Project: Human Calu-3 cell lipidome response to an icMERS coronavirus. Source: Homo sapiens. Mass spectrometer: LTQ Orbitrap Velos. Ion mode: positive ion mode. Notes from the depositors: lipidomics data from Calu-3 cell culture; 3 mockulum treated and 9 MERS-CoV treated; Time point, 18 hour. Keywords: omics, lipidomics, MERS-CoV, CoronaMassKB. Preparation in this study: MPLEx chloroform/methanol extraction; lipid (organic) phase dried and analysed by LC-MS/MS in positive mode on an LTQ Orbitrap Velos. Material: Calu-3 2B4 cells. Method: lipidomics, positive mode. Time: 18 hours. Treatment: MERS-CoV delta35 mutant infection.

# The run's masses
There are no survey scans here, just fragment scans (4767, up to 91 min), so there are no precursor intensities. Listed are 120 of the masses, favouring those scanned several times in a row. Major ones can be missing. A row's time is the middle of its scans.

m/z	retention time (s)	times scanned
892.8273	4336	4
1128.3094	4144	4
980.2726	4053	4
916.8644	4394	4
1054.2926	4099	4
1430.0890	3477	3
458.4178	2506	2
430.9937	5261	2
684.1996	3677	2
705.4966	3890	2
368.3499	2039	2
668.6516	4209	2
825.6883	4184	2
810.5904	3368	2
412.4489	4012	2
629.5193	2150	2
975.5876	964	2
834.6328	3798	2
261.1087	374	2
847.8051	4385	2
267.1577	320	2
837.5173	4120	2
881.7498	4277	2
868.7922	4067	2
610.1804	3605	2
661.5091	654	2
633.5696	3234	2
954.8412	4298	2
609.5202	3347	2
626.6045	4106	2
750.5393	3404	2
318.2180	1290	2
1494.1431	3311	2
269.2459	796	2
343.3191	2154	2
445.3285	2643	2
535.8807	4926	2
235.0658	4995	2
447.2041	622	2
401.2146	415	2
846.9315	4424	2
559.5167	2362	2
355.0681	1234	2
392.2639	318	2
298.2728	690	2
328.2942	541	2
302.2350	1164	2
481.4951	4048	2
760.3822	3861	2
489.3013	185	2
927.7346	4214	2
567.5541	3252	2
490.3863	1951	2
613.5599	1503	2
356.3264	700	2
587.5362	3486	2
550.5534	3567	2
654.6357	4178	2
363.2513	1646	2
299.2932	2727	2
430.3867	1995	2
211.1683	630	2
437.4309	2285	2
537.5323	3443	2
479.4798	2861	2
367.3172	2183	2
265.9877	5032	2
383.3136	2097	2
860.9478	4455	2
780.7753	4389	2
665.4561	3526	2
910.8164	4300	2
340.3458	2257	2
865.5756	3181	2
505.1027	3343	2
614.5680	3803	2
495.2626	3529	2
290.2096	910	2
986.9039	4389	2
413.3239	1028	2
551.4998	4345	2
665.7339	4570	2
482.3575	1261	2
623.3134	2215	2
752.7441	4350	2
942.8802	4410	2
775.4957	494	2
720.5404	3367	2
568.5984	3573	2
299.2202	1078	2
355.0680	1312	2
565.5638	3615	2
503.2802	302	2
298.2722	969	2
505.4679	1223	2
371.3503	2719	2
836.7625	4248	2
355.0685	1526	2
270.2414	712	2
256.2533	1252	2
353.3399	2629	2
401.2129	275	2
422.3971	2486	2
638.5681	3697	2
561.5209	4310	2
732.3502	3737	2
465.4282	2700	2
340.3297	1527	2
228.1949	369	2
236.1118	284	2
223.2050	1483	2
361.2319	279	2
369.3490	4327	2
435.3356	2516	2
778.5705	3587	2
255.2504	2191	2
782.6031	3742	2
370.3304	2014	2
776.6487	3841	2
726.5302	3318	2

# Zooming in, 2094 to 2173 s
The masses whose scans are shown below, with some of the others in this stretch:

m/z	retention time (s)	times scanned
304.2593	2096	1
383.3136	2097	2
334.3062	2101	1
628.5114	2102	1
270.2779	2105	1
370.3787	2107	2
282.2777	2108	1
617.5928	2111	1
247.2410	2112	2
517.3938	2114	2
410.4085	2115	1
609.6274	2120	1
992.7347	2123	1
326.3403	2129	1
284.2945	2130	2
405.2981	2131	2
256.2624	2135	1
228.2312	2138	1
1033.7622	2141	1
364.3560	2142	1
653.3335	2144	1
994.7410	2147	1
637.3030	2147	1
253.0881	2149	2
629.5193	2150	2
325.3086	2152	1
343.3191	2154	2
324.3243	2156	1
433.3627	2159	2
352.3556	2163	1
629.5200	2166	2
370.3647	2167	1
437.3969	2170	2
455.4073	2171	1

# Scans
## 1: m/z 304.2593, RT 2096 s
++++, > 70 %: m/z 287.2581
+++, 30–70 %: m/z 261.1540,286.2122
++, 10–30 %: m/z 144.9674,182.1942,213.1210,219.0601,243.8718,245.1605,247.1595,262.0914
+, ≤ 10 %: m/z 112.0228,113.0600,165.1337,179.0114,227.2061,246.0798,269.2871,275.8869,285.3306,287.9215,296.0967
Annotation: Ion formula probably C18H35NNaO+. This ion alone may not settle the call. Some main peaks are unassigned, so the spectrum may be mixed.

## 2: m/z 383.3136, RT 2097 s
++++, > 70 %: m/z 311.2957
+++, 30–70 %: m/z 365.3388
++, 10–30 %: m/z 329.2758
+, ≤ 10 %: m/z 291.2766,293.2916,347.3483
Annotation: The ion is C23H43O4+. A better scan would help confirm this.

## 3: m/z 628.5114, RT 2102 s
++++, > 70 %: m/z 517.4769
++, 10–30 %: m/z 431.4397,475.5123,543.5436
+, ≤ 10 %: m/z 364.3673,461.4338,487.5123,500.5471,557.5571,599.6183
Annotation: Reads as inorganic or metal-containing ion. A better scan would help confirm this. Confidence 0.78.

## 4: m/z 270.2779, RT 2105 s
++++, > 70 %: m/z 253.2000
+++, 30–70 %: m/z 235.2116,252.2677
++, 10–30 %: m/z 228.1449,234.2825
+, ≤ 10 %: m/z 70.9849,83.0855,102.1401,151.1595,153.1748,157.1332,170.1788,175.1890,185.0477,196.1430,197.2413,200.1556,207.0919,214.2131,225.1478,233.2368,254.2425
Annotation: Ion formula probably C17H36NO+. Some main peaks are unassigned, so the spectrum may be mixed.

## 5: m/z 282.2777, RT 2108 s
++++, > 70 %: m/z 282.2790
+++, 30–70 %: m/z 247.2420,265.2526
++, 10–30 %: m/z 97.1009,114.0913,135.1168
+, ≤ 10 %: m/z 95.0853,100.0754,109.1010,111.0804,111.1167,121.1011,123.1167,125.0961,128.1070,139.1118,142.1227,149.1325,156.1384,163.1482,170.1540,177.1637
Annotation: Tentatively the lipid FA 18:1 amide (C18H35NO, [M+H]+). Confidence 0.61.
Peak formulas, by exact mass: 282.2790 = precursor | 265.2526 = C18H33O+ (NH3 lost) | 247.2420 = C18H31+ (H2O + NH3 lost) | 170.1540 = C10H20NO+ | 156.1384 = C9H18NO+ | 149.1325 = C11H17+ | 142.1227 = C8H16NO+ | 139.1118 = C9H15O+ | 135.1168 = C10H15+ | 128.1070 = C7H14NO+ | 125.0961 = C8H13O+ | 123.1167 = C9H15+ | 121.1011 = C9H13+ | 114.0913 = C6H12NO+ | 111.1167 = C8H15+ | 111.0804 = C7H11O+ | 109.1010 = C8H13+ | 100.0754 = C5H10NO+ | 97.1009 = C7H13+ | 95.0853 = C7H11+

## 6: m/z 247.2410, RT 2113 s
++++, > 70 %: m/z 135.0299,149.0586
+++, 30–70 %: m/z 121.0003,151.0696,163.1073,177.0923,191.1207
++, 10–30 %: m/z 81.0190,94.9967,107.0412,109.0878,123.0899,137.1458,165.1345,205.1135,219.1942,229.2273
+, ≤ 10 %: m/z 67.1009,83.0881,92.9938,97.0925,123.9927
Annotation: The ion is C18H31+. A better scan would help confirm this. Some main peaks are unassigned, so the spectrum may be mixed.

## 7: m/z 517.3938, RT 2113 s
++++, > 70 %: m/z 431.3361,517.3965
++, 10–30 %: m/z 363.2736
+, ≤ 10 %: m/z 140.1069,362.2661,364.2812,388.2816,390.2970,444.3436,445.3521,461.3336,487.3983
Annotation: Formula candidates: C26H53N4O6+, score 0.27.

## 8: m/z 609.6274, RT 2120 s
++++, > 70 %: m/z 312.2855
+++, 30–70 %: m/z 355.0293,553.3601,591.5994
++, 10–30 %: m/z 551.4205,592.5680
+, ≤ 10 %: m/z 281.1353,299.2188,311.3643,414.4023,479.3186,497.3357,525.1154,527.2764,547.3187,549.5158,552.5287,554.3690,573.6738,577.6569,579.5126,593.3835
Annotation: Reads as siloxane background ion. A better scan would help confirm this. Confidence 0.93.

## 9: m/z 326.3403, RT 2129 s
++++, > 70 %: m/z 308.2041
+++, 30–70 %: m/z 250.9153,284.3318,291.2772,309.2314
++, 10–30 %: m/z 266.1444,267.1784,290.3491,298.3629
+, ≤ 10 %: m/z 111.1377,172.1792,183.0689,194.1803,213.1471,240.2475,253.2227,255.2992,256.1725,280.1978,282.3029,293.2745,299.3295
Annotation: Ion formula probably C21H44NO+. A better scan would help confirm this.

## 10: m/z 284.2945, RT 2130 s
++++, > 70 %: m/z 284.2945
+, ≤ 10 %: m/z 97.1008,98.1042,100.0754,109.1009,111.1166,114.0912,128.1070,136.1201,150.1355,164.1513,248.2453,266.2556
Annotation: Ion formula probably C18H38NO+.

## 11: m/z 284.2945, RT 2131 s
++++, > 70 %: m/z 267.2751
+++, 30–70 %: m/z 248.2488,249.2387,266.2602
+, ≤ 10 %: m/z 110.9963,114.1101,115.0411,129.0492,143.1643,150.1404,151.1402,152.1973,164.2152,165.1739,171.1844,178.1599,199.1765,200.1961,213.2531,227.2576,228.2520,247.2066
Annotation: Ion formula probably C18H38NO+. A better scan would help confirm this. Some main peaks are unassigned, so the spectrum may be mixed.

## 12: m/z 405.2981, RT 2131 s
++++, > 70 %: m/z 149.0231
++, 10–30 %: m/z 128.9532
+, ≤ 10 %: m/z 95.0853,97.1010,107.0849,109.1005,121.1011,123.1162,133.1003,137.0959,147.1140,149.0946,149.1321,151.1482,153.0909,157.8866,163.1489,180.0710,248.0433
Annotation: Ion formula probably C25H41O4+. Confidence 0.69. Likely class: Benzene and substituted derivatives.
Peak formulas, by exact mass: 149.0231 = C8H5O3+ | 123.1162 = C9H15+ | 121.1011 = C9H13+ | 109.1005 = C8H13+ | 95.0853 = C7H11+

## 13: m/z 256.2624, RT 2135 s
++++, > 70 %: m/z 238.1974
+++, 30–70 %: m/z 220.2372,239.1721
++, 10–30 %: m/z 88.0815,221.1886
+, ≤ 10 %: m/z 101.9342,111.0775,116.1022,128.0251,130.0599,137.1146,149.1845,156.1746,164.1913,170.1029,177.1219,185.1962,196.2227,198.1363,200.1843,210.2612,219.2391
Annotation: Ion formula probably C16H34NO+. A better scan would help confirm this. Some main peaks are unassigned, so the spectrum may be mixed.

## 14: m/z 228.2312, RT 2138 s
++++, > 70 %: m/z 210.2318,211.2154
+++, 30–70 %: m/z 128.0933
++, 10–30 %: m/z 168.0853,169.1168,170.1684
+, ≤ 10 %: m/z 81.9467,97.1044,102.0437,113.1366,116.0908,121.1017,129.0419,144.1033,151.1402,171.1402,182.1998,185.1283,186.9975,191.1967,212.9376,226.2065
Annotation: Ion formula probably C14H30NO+. A better scan would help confirm this. Some main peaks are unassigned, so the spectrum may be mixed.

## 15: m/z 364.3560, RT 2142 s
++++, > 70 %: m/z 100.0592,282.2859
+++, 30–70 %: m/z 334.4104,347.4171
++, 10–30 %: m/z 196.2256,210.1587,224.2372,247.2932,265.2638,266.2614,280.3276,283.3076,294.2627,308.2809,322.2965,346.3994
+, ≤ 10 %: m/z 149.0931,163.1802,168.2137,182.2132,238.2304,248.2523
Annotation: Ion formula probably C24H46NO+. A better scan would help confirm this.

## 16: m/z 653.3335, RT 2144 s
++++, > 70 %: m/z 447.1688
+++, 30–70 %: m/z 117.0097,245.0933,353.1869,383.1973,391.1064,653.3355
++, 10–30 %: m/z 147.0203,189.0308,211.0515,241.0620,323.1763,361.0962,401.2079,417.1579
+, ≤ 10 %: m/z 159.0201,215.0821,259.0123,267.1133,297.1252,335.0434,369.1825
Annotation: Ion formula probably C34H55O8P2+. Confidence 0.57.
Peak formulas, by exact mass: 653.3355 = precursor | 447.1688 = C20H33O7P2+ | 417.1579 = C19H31O6P2+ | 391.1064 = C16H25O7P2+ | 383.1973 = C20H32O5P+ | 369.1825 = C19H30O5P+ | 361.0962 = C15H23O6P2+ | 353.1869 = C19H30O4P+ | 335.0434 = C12H17O7P2+ | 323.1763 = C18H28O3P+ | 297.1252 = C15H22O4P+ | 267.1133 = C14H20O3P+ | 259.0123 = C6H13O7P2+ | 245.0933 = C11H18O4P+ | 241.0620 = C11H14O4P+ | 211.0515 = C10H12O3P+ | 189.0308 = C7H10O4P+ | 159.0201 = C6H8O3P+ | 147.0203 = C5H8O3P+

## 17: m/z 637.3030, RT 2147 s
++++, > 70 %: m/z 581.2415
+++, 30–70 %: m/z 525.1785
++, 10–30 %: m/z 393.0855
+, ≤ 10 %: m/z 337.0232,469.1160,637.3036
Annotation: Ion formula probably C33H51O8P2+. A better scan would help confirm this. Confidence 0.65.
Candidates for C33H50O8P2 [M+H]+, with the chance of each: 0.40 CC(C)(C)c1ccc(OP2(=O)OCC3(CO2)COP(=O)(Oc2ccc(C(C)(C)C)cc2C(C)(C)C)OC3)c(C(C)(C)C)c1 | 0.60 other
Peak formulas, by exact mass: 637.3036 = precursor | 581.2415 = C29H43O8P2+ (C4H8 lost) | 525.1785 = C25H35O8P2+ | 469.1160 = C21H27O8P2+ | 393.0855 = C15H23O8P2+ | 337.0232 = C11H15O8P2+

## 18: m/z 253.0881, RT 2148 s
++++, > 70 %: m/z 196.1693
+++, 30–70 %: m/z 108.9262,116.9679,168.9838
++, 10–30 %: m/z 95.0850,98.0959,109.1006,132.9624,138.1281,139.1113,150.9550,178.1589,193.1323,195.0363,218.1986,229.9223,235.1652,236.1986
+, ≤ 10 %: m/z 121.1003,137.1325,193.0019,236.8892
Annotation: Fragments with one fitting formula: 109.1006 C8H13+, 95.0850 C7H11+.

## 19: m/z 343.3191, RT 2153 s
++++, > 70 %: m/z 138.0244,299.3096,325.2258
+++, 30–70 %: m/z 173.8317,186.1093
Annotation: Ion formula probably C21H43O3+.

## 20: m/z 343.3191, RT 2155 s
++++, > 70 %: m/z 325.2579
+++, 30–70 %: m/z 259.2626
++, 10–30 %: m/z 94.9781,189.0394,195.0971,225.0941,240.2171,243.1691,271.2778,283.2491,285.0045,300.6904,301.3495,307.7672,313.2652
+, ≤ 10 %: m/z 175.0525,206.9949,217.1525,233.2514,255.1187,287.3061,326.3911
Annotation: Ion formula probably C21H43O3+. Some main peaks are unassigned, so the spectrum may be mixed.

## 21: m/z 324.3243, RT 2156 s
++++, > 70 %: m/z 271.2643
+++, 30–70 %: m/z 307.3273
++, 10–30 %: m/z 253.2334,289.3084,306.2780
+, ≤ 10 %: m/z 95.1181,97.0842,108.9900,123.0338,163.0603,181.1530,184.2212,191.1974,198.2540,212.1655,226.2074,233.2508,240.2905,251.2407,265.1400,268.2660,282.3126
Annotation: Ion formula probably C21H42NO+. A better scan would help confirm this. Some main peaks are unassigned, so the spectrum may be mixed.

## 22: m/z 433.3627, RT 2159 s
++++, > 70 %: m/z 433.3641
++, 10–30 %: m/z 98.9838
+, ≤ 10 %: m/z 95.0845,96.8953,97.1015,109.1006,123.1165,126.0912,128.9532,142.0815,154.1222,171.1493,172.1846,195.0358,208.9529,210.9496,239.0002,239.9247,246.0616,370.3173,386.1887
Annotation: Fragments with one fitting formula: 171.1493 C9H19N2O+, 154.1222 C9H16NO+, 123.1165 C9H15+, 109.1006 C8H13+, 97.1015 C7H13+.

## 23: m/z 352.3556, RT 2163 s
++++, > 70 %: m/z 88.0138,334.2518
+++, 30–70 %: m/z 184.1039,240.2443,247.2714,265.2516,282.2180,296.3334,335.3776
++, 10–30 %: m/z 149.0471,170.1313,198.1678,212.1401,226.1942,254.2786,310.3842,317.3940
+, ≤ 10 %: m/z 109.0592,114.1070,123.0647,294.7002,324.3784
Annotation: Ion formula probably C23H46NO+. A better scan would help confirm this.

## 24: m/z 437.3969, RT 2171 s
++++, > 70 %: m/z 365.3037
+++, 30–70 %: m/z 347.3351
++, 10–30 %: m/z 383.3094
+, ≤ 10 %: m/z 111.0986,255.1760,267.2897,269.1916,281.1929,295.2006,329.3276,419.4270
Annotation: Ion formula probably C28H53O3+. A better scan would help confirm this. Confidence 0.71.
Peak formulas, by exact mass: 365.3037 = C23H41O3+ (C5H12 lost)

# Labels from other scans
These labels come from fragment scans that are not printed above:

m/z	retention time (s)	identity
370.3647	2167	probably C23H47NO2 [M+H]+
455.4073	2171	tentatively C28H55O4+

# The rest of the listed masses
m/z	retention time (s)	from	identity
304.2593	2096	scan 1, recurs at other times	tentatively C18H35NNaO+ (the spectrum may be mixed) (perhaps background, or a peak's tail)
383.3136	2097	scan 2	probably C23H43O4+
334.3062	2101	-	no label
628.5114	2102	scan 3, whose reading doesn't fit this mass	no label
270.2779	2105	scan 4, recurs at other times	tentatively C17H36NO+ (the spectrum may be mixed) (perhaps background, or a peak's tail)
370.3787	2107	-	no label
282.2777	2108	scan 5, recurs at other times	tentatively FA 18:1 amide, C18H35NO [M+H]+, usually a lab contaminant (perhaps background, or a peak's tail)
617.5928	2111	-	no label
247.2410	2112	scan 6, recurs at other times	probably C18H31+ (the spectrum may be mixed) (perhaps background, or a peak's tail)
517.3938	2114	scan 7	no label
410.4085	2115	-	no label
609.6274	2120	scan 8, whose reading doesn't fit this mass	no label
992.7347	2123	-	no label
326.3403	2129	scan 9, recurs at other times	tentatively C21H44NO+ (perhaps background, or a peak's tail)
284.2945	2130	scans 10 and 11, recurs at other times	tentatively C18H38NO+ (perhaps background, or a peak's tail)
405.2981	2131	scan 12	tentatively C25H41O4+
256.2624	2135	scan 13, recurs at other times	tentatively C16H34NO+ (the spectrum may be mixed) (perhaps background, or a peak's tail)
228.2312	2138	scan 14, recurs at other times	tentatively C14H30NO+ (the spectrum may be mixed) (perhaps background, or a peak's tail)
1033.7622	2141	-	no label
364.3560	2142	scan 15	tentatively C24H46NO+
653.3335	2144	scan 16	tentatively C34H55O8P2+
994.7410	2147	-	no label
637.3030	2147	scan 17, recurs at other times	tentatively C33H51O8P2+ (perhaps background, or a peak's tail)
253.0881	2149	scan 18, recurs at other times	no label (perhaps background, or a peak's tail)
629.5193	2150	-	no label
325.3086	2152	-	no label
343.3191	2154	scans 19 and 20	tentatively C21H43O3+
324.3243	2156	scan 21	tentatively C21H42NO+ (the spectrum may be mixed)
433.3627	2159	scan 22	no label
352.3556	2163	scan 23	tentatively C23H46NO+
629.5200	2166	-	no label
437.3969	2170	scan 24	tentatively C28H53O3+